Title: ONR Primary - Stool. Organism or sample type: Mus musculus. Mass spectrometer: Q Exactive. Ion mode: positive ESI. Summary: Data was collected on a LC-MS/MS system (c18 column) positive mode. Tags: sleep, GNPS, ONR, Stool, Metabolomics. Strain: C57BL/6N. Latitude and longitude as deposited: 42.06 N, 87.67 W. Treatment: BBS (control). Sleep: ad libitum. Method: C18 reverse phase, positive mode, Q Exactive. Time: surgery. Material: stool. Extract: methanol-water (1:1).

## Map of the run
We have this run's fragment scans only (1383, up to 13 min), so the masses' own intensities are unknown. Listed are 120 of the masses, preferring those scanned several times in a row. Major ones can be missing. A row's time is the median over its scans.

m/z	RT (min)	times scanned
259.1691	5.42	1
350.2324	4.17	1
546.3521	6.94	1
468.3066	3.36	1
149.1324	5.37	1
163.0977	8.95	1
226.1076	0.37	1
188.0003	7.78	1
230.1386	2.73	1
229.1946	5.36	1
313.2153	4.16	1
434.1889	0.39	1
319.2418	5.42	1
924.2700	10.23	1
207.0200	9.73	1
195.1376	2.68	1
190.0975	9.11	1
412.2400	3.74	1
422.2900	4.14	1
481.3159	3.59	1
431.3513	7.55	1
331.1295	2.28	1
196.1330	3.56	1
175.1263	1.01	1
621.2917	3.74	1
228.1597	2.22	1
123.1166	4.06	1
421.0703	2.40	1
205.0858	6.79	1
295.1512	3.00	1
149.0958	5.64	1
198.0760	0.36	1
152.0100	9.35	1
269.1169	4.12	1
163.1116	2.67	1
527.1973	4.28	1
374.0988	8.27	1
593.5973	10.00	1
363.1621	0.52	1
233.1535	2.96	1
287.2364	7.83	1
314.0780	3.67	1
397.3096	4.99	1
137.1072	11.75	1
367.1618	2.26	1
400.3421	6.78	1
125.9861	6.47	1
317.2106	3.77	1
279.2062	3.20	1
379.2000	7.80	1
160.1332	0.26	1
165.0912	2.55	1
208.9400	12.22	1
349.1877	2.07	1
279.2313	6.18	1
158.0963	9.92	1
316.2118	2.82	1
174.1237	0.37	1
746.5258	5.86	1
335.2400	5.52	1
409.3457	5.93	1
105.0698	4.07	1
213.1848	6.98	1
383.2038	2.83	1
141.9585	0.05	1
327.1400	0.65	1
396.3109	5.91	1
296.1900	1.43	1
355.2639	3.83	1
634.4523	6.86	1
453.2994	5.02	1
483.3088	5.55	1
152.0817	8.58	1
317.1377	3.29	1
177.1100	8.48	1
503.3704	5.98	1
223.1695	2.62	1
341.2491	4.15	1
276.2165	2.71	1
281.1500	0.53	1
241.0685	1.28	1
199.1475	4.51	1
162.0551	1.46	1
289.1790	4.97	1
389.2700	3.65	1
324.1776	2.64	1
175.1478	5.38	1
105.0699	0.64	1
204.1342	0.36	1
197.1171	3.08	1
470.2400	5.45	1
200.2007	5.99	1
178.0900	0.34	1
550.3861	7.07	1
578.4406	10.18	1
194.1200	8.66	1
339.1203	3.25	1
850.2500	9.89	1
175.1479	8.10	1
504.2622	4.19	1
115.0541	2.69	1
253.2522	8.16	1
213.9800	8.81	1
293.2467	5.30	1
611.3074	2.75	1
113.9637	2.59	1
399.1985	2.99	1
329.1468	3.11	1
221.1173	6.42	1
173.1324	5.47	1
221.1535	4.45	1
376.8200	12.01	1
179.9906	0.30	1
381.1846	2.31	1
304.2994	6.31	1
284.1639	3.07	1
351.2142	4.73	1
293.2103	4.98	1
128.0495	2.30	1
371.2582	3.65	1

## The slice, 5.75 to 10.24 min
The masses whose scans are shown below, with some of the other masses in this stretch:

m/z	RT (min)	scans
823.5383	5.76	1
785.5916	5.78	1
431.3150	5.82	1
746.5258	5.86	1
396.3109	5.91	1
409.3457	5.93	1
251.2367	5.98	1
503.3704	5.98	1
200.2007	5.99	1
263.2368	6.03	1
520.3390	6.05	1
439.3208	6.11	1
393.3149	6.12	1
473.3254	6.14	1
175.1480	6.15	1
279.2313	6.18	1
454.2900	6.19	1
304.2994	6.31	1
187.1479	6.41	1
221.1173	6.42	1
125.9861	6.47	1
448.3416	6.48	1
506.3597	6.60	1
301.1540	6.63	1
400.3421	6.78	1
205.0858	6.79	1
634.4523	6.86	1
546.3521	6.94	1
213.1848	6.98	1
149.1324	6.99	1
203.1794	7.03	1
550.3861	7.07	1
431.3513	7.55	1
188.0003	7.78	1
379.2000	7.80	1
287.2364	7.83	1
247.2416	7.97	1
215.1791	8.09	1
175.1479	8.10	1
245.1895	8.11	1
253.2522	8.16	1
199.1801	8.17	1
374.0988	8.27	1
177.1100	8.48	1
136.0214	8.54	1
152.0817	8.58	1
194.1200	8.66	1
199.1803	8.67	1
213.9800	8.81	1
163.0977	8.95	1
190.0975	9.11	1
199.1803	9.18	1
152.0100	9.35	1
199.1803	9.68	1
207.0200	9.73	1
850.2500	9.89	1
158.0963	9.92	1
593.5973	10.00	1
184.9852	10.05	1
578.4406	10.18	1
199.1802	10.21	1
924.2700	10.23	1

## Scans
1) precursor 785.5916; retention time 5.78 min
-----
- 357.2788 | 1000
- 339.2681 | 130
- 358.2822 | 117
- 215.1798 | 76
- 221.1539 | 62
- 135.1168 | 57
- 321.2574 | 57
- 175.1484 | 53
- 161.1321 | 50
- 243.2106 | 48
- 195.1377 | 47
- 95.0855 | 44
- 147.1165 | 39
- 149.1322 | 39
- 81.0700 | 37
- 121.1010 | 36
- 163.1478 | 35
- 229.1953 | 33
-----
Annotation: Composition C48H81O8+; not identified further. (p = 1.00). Class: Steroids and steroid derivatives.
Peak assignments: 95.0855 C7H11+ | 135.1168 C10H15+ | 161.1321 C12H17+ | 175.1484 C13H19+ | 195.1377 C12H19O2+ | 215.1798 C16H23+ | 221.1539 C14H21O2+ | 243.2106 C18H27+ | 321.2574 C24H33+ | 339.2681 C24H35O+ | 357.2788 C24H37O2+

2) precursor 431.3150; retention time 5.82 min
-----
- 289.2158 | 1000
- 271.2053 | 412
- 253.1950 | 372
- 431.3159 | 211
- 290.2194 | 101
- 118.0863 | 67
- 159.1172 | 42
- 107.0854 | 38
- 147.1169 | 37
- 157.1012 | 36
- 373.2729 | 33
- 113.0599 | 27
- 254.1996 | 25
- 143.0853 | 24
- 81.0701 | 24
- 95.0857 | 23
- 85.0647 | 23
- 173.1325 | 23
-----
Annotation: C27H43O4+; most likely C27H42O4 as [M+H]+. No structure assigned. (p = 0.92).
Peak assignments: 159.1172 C12H15+ | 253.1950 C19H25+ | 271.2053 C19H27O+ | 289.2158 C19H29O2+ | 431.3159 precursor
Ranked candidates for C27H42O4 [M+H]+: 1beta-Hydroxycrabbogenin, C=C1CCC2(OC1)OC1CC3C4CCC5CC(O)CC(O)C5(C)C4CCC3(C)C1C2C (0.13) | something else (0.87)

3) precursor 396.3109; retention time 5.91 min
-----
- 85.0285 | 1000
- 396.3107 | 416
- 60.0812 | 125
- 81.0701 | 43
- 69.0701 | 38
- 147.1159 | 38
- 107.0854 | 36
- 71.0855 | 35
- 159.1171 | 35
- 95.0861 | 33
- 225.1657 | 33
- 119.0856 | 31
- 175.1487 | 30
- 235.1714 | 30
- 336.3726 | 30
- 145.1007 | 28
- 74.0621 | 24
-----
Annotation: Composition C23H42NO4+; not identified further. (p = 1.00). Class: Fatty Acyls.
Peak assignments: 60.0812 C3H10N+ | 81.0701 C6H9+ | 85.0285 C4H5O2+ | 396.3107 precursor

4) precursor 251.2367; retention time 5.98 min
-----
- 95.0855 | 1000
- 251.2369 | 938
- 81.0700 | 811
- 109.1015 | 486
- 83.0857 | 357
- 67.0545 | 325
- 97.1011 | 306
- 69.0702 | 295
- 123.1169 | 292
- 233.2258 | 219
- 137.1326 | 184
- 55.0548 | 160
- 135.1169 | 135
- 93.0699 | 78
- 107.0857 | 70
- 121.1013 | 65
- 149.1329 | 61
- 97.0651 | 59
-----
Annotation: Composition C17H31O+; not identified further. (p = 1.00).
Peak assignments: 55.0548 C4H7+ | 67.0545 C5H7+ | 69.0702 C5H9+ | 81.0700 C6H9+ | 83.0857 C6H11+ | 93.0699 C7H9+ | 95.0855 C7H11+ | 97.0651 C6H9O+ | 97.1011 C7H13+ | 107.0857 C8H11+ | 109.1015 C8H13+ | 121.1013 C9H13+ | 123.1169 C9H15+ | 135.1169 C10H15+ | 137.1326 C10H17+ | 149.1329 C11H17+ | 233.2258 C17H29+ (loss of H2O) | 251.2369 precursor

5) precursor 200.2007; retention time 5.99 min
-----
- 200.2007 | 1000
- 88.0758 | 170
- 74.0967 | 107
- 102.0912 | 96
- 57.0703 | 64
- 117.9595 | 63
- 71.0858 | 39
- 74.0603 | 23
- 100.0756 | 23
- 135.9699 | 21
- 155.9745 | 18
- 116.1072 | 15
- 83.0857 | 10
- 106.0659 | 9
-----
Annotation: C12H26NO+; most likely C12H25NO as [M+H]+. No structure assigned. (p = 0.99).
Peak assignments: 57.0703 C4H9+ | 71.0858 C5H11+ | 74.0603 C3H8NO+ | 74.0967 C4H12N+ | 83.0857 C6H11+ | 88.0758 C4H10NO+ | 100.0756 C5H10NO+ | 102.0912 C5H12NO+ (loss of C7H14) | 116.1072 C6H14NO+ (loss of C6H12) | 200.2007 precursor
Ranked candidates for C12H25NO [M+H]+: N,N-diethyloctanamide, CCCCCCCC(=O)N(CC)CC (0.09) | Dodecanamide, CCCCCCCCCCCC(N)=O (0.07) | something else (0.84)

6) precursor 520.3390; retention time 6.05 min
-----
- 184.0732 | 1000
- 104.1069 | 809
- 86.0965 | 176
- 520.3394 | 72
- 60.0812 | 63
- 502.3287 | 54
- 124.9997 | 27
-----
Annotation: lysophosphatidylcholine; LPC 18:2; C26H50NO7P; [M+H]+.
Peak assignments: 60.0812 C3H10N+ | 86.0965 C5H12N+ | 104.1069 C5H14NO+ | 184.0732 C5H15NO4P+ | 502.3287 C26H49NO6P+ (loss of H2O) | 520.3394 precursor

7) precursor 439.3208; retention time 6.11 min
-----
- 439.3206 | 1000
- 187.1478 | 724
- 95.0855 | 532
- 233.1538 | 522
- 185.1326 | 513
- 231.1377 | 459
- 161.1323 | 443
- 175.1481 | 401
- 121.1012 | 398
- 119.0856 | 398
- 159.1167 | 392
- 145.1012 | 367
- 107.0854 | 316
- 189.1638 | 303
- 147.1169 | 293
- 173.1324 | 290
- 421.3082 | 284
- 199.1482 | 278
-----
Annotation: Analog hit: 3-Hydroxy-11-ursen-28,13-olide | CC1CCC23CCC4(C)C5(C)CCC6C(C)(C)C(O)CCC6(C)C5C=CC4(OC2=O)C3C1C | [M+H-H2O]+ | delta +1.9793 | +O -CH2. (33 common, 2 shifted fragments) Ion formula C29H43O3+. Treat the relationship as a lead only.
Peak assignments: 95.0855 C7H11+ | 107.0854 C8H11+ | 119.0856 C9H11+ | 121.1012 C9H13+ | 145.1012 C11H13+ | 147.1169 C11H15+ | 159.1167 C12H15+ | 161.1323 C12H17+ | 173.1324 C13H17+ | 175.1481 C13H19+ | 185.1326 C14H17+ | 187.1478 C14H19+ | 189.1638 C14H21+ | 199.1482 C15H19+ | 231.1377 C15H19O2+ | 439.3206 precursor

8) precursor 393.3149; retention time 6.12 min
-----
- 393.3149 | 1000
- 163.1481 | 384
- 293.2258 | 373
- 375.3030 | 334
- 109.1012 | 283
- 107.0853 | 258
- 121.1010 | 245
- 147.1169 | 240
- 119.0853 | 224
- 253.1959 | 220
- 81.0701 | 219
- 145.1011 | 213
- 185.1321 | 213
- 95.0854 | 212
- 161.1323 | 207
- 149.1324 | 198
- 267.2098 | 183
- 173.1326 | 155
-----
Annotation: Composition C28H41O+; not identified further. (p = 0.90).
Peak assignments: 81.0701 C6H9+ | 95.0854 C7H11+ | 107.0853 C8H11+ | 109.1012 C8H13+ | 119.0853 C9H11+ | 121.1010 C9H13+ | 145.1011 C11H13+ | 147.1169 C11H15+ | 149.1324 C11H17+ | 161.1323 C12H17+ | 163.1481 C12H19+ | 173.1326 C13H17+ | 185.1321 C14H17+ | 253.1959 C19H25+ | 267.2098 C20H27+ | 293.2258 C22H29+ | 375.3030 C28H39+ (loss of H2O) | 393.3149 precursor

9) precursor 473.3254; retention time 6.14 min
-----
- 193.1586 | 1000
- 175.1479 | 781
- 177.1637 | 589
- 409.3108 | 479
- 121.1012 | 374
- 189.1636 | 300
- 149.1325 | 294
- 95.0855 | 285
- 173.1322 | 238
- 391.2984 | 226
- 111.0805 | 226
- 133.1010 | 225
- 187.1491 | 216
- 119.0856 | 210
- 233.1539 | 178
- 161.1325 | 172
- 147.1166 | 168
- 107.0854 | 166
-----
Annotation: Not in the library, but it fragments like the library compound (C=C(C)C1CCC2(C(=O)O)CCC3(C)C(CCC4C5(C)CCC(=O)C(C)(C)C5C(O)CC43C)C12) offset by +1.9793 = +O -CH2. 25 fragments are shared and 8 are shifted. That gives C29H44O5 ([M+H]+). Treat the relationship as a lead only.
Peak assignments: 95.0855 C7H11+ | 107.0854 C8H11+ | 111.0805 C7H11O+ | 119.0856 C9H11+ | 121.1012 C9H13+ | 133.1010 C10H13+ | 147.1166 C11H15+ | 149.1325 C11H17+ | 161.1325 C12H17+ | 173.1322 C13H17+ | 175.1479 C13H19+ | 177.1637 C13H21+ | 189.1636 C14H21+ | 193.1586 C13H21O+ | 233.1539 C15H21O2+ | 391.2984 C28H39O+ | 409.3108 C28H41O2+ (loss of CH2O2 + H2O)

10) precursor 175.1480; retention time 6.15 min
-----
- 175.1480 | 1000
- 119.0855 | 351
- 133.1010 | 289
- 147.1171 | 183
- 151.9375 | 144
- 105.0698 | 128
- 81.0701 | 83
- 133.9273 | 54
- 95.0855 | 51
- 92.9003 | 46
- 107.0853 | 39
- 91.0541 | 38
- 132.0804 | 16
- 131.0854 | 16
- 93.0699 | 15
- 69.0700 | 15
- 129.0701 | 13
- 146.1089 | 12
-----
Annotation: Composition C13H19+; not identified further. (p = 1.00).
Peak assignments: 69.0700 C5H9+ | 81.0701 C6H9+ (loss of C7H10) | 91.0541 C7H7+ (loss of C6H12) | 93.0699 C7H9+ (loss of C6H10) | 95.0855 C7H11+ (loss of C6H8) | 105.0698 C8H9+ (loss of C5H10) | 107.0853 C8H11+ (loss of C5H8) | 119.0855 C9H11+ (loss of C4H8) | 131.0854 C10H11+ (loss of C3H8) | 133.1010 C10H13+ (loss of C3H6) | 147.1171 C11H15+ (loss of C2H4) | 175.1480 precursor
Ranked candidates for C13H20O [M+H-H2O]+: 2,5,5-trimethyl-1,3,6,7-tetrahydronaphthalen-2-ol, CC1(O)CC=C2C(=CCCC2(C)C)C1 (0.12) | CC1=CC2=CC(O)CC(C)(C)C2CC1 (in silico) (0.03) | something else (0.85)

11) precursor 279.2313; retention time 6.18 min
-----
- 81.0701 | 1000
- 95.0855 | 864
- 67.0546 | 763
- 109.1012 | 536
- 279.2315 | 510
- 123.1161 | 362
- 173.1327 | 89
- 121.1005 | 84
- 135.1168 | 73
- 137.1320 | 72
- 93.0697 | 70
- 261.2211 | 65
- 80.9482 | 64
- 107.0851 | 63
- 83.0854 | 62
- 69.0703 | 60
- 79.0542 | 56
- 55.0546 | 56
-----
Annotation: Composition C18H31O2+; not identified further. (p = 1.00). Class: Fatty Acyls.
Peak assignments: 55.0546 C4H7+ | 67.0546 C5H7+ | 69.0703 C5H9+ | 79.0542 C6H7+ | 81.0701 C6H9+ | 83.0854 C6H11+ | 93.0697 C7H9+ | 95.0855 C7H11+ | 107.0851 C8H11+ | 109.1012 C8H13+ | 121.1005 C9H13+ | 123.1161 C9H15+ | 135.1168 C10H15+ | 137.1320 C10H17+ | 261.2211 C18H29O+ (loss of H2O) | 279.2315 precursor

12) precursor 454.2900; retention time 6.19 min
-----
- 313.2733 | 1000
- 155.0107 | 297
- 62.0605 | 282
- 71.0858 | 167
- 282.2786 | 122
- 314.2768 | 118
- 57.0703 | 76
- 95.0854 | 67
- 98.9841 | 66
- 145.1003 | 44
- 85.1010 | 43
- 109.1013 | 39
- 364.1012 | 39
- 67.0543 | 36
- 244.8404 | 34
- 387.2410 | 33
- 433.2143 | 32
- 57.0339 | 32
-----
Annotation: [M+H]+ of LPE 16:0, C21H44NO7P (rule-based lipid annotation). The spectrum gives chain length, not branching or attachment site.
Peak assignments: 57.0703 C4H9+ | 62.0605 C2H8NO+ | 71.0858 C5H11+ | 85.1010 C6H13+ | 95.0854 C7H11+ | 98.9841 H4O4P+ | 145.1003 C11H13+ | 155.0107 C3H8O5P+ | 282.2786 C18H36NO+ | 313.2733 C19H37O3+

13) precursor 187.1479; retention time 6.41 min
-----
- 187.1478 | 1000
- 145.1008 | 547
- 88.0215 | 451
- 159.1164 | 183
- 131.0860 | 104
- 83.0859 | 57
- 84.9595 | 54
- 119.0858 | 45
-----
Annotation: Composition C14H19+; not identified further. May be an in-source fragment. (p = 1.00).
Peak assignments: 83.0859 C6H11+ | 119.0858 C9H11+ (loss of C5H8) | 131.0860 C10H11+ (loss of C4H8) | 145.1008 C11H13+ (loss of C3H6) | 159.1164 C12H15+ (loss of C2H4) | 187.1478 precursor

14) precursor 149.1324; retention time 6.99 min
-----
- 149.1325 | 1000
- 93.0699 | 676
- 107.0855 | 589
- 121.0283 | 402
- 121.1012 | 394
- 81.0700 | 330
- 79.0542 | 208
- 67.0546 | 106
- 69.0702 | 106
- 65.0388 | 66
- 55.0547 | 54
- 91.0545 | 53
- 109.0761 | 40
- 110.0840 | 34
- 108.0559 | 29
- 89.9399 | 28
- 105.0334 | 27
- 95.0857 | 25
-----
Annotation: Composition C11H17+; not identified further. (p = 1.00).
Peak assignments: 55.0547 C4H7+ (loss of C7H10) | 65.0388 C5H5+ (loss of C6H12) | 67.0546 C5H7+ (loss of C6H10) | 69.0702 C5H9+ (loss of C6H8) | 79.0542 C6H7+ (loss of C5H10) | 81.0700 C6H9+ (loss of C5H8) | 91.0545 C7H7+ (loss of C4H10) | 93.0699 C7H9+ (loss of C4H8) | 107.0855 C8H11+ (loss of C3H6) | 121.1012 C9H13+ (loss of C2H4) | 149.1325 precursor

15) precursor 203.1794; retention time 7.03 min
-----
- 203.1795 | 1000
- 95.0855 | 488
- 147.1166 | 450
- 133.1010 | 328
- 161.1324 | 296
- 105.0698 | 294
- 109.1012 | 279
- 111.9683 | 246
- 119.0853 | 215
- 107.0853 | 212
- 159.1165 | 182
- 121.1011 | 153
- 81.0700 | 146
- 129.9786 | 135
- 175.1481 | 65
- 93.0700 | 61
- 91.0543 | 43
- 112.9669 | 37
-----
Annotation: Composition C15H23+; not identified further. (p = 1.00).
Peak assignments: 81.0700 C6H9+ | 91.0543 C7H7+ | 93.0700 C7H9+ | 95.0855 C7H11+ | 105.0698 C8H9+ (loss of C7H14) | 107.0853 C8H11+ (loss of C7H12) | 109.1012 C8H13+ (loss of C7H10) | 119.0853 C9H11+ (loss of C6H12) | 121.1011 C9H13+ (loss of C6H10) | 133.1010 C10H13+ (loss of C5H10) | 147.1166 C11H15+ (loss of C4H8) | 159.1165 C12H15+ (loss of C3H8) | 161.1324 C12H17+ (loss of C3H6) | 175.1481 C13H19+ (loss of C2H4) | 203.1795 precursor

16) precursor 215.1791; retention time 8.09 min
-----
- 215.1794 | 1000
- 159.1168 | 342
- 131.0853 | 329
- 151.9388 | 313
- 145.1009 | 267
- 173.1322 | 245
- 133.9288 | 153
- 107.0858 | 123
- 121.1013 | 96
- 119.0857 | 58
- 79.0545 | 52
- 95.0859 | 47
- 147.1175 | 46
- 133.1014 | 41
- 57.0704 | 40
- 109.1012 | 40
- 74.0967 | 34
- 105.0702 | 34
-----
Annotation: Composition C16H23+; not identified further. (p = 1.00).
Peak assignments: 57.0704 C4H9+ | 79.0545 C6H7+ | 95.0859 C7H11+ | 105.0702 C8H9+ | 107.0858 C8H11+ | 109.1012 C8H13+ | 119.0857 C9H11+ (loss of C7H12) | 121.1013 C9H13+ (loss of C7H10) | 131.0853 C10H11+ (loss of C6H12) | 133.1014 C10H13+ (loss of C6H10) | 145.1009 C11H13+ (loss of C5H10) | 147.1175 C11H15+ (loss of C5H8) | 159.1168 C12H15+ (loss of C4H8) | 173.1322 C13H17+ (loss of C3H6) | 215.1794 precursor

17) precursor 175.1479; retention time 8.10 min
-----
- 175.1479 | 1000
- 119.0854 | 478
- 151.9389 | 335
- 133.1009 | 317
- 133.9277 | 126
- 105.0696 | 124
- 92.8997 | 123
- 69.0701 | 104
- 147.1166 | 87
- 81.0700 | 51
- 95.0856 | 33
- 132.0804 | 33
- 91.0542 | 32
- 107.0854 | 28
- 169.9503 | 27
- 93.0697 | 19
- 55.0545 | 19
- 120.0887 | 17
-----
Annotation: Composition C13H19+; not identified further. (p = 1.00).
Peak assignments: 69.0701 C5H9+ | 81.0700 C6H9+ (loss of C7H10) | 91.0542 C7H7+ (loss of C6H12) | 95.0856 C7H11+ (loss of C6H8) | 105.0696 C8H9+ (loss of C5H10) | 107.0854 C8H11+ (loss of C5H8) | 119.0854 C9H11+ (loss of C4H8) | 133.1009 C10H13+ (loss of C3H6) | 147.1166 C11H15+ (loss of C2H4) | 175.1479 precursor

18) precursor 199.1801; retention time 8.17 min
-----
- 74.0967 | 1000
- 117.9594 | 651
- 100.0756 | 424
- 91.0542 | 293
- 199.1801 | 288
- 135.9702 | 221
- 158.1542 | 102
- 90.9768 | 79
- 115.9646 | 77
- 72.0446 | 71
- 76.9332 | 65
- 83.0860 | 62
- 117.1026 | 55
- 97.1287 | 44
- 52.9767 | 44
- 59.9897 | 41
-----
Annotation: C11H23N2O+; most likely C11H22N2O as [M+H]+. No structure assigned. (p = 0.95).
Peak assignments: 72.0446 C3H6NO+ | 74.0967 C4H12N+ | 83.0860 C6H11+ | 91.0542 C7H7+ | 100.0756 C5H10NO+ (loss of C6H13N) | 117.1026 C5H13N2O+ (loss of C6H10) | 158.1542 C9H20NO+ (loss of C2H3N) | 199.1801 precursor
Ranked candidates for C11H22N2O [M+H]+: 3-cyclohexyl-1,1-diethylurea, CCN(CC)C(=O)NC1CCCCC1 (0.38) | something else (0.62)

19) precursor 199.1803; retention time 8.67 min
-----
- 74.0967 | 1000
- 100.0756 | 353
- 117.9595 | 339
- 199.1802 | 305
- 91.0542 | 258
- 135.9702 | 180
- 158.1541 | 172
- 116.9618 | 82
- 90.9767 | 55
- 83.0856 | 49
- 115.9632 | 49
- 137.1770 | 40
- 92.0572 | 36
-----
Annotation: C11H23N2O+; most likely C11H22N2O as [M+H]+. No structure assigned. (p = 0.95).
Peak assignments: 74.0967 C4H12N+ | 83.0856 C6H11+ | 91.0542 C7H7+ | 100.0756 C5H10NO+ (loss of C6H13N) | 158.1541 C9H20NO+ (loss of C2H3N) | 199.1802 precursor
Ranked candidates for C11H22N2O [M+H]+: 3-cyclohexyl-1,1-diethylurea, CCN(CC)C(=O)NC1CCCCC1 (0.38) | something else (0.62)

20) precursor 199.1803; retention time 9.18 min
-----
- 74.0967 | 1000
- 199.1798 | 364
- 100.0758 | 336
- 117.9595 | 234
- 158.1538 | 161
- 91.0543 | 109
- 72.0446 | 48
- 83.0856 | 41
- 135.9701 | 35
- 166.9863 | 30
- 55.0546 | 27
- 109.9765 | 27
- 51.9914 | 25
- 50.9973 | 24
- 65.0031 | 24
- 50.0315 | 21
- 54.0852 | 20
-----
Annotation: C11H23N2O+; most likely C11H22N2O as [M+H]+. No structure assigned. (p = 0.94).
Peak assignments: 72.0446 C3H6NO+ | 74.0967 C4H12N+ | 83.0856 C6H11+ | 91.0543 C7H7+ | 100.0758 C5H10NO+ (loss of C6H13N) | 158.1538 C9H20NO+ (loss of C2H3N) | 199.1798 precursor
Ranked candidates for C11H22N2O [M+H]+: 3-cyclohexyl-1,1-diethylurea, CCN(CC)C(=O)NC1CCCCC1 (0.38) | something else (0.62)

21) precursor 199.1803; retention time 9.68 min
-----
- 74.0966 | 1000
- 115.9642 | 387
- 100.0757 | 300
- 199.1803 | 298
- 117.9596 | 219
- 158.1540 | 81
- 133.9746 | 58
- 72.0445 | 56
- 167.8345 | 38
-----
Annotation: C11H23N2O+; most likely C11H22N2O as [M+H]+. No structure assigned. (p = 0.95). Class: Organic carbonic acids and derivatives.
Peak assignments: 72.0445 C3H6NO+ | 74.0966 C4H12N+ | 100.0757 C5H10NO+ (loss of C6H13N) | 158.1540 C9H20NO+ (loss of C2H3N) | 199.1803 precursor
Ranked candidates for C11H22N2O [M+H]+: 3-cyclohexyl-1,1-diethylurea, CCN(CC)C(=O)NC1CCCCC1 (0.19) | something else (0.81)

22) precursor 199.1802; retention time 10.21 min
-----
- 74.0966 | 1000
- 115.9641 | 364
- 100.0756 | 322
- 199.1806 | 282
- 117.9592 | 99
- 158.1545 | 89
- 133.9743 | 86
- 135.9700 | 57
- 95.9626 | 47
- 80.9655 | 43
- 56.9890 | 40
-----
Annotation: C11H23N2O+; most likely C11H22N2O as [M+H]+. No structure assigned. (p = 0.95). Class: Organic carbonic acids and derivatives.
Peak assignments: 74.0966 C4H12N+ | 100.0756 C5H10NO+ (loss of C6H13N) | 158.1545 C9H20NO+ (loss of C2H3N) | 199.1806 precursor
Ranked candidates for C11H22N2O [M+H]+: 3-cyclohexyl-1,1-diethylurea, CCN(CC)C(=O)NC1CCCCC1 (0.19) | something else (0.81)

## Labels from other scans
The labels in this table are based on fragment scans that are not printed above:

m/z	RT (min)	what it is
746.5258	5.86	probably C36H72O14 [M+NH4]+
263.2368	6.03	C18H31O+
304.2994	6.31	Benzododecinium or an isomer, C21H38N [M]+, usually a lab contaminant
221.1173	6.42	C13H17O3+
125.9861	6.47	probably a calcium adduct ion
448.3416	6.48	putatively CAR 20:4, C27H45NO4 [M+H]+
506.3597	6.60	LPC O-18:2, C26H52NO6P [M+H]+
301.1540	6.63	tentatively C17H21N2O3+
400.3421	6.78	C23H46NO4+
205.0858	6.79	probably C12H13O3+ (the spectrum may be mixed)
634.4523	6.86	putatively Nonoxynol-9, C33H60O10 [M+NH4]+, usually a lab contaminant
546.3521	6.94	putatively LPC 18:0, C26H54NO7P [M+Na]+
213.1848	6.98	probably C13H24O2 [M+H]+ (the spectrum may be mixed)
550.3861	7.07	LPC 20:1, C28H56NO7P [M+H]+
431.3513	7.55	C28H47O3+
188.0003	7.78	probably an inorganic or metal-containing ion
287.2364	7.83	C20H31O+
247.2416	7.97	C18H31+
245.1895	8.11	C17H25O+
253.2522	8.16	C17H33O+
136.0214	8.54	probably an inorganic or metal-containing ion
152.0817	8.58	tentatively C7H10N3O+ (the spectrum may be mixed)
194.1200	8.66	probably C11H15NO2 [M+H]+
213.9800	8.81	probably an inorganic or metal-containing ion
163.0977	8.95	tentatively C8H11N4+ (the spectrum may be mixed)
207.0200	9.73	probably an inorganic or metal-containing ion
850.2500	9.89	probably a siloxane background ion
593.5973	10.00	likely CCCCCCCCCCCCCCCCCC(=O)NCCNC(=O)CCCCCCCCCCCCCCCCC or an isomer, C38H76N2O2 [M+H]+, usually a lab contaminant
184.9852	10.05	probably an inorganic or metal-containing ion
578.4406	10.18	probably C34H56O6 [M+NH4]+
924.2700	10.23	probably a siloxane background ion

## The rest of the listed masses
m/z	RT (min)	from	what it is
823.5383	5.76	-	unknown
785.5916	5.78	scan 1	C48H81O8+
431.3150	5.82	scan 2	probably C27H42O4 [M+H]+
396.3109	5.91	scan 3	C23H42NO4+
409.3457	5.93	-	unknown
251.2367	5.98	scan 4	C17H31O+
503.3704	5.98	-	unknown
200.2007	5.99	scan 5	probably C12H25NO [M+H]+
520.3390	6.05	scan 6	LPC 18:2, C26H50NO7P [M+H]+
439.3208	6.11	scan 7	C29H43O3+
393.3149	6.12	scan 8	C28H41O+
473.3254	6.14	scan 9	probably C29H44O5 [M+H]+
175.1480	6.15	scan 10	C13H19+
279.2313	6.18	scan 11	C18H31O2+
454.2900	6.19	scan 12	LPE 16:0, C21H44NO7P [M+H]+
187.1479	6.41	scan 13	C14H19+
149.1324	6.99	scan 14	C11H17+
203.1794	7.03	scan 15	C15H23+
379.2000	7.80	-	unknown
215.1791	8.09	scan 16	C16H23+
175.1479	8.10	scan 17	C13H19+
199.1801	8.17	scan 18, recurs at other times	probably C11H22N2O [M+H]+ (perhaps background, or a peak's tail)
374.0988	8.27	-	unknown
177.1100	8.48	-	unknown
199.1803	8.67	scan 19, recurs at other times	probably C11H22N2O [M+H]+ (perhaps background, or a peak's tail)
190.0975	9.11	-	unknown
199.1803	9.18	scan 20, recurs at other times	probably C11H22N2O [M+H]+ (perhaps background, or a peak's tail)
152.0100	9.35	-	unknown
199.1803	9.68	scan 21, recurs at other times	probably C11H22N2O [M+H]+ (perhaps background, or a peak's tail)
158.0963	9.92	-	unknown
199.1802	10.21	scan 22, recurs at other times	probably C11H22N2O [M+H]+ (perhaps background, or a peak's tail)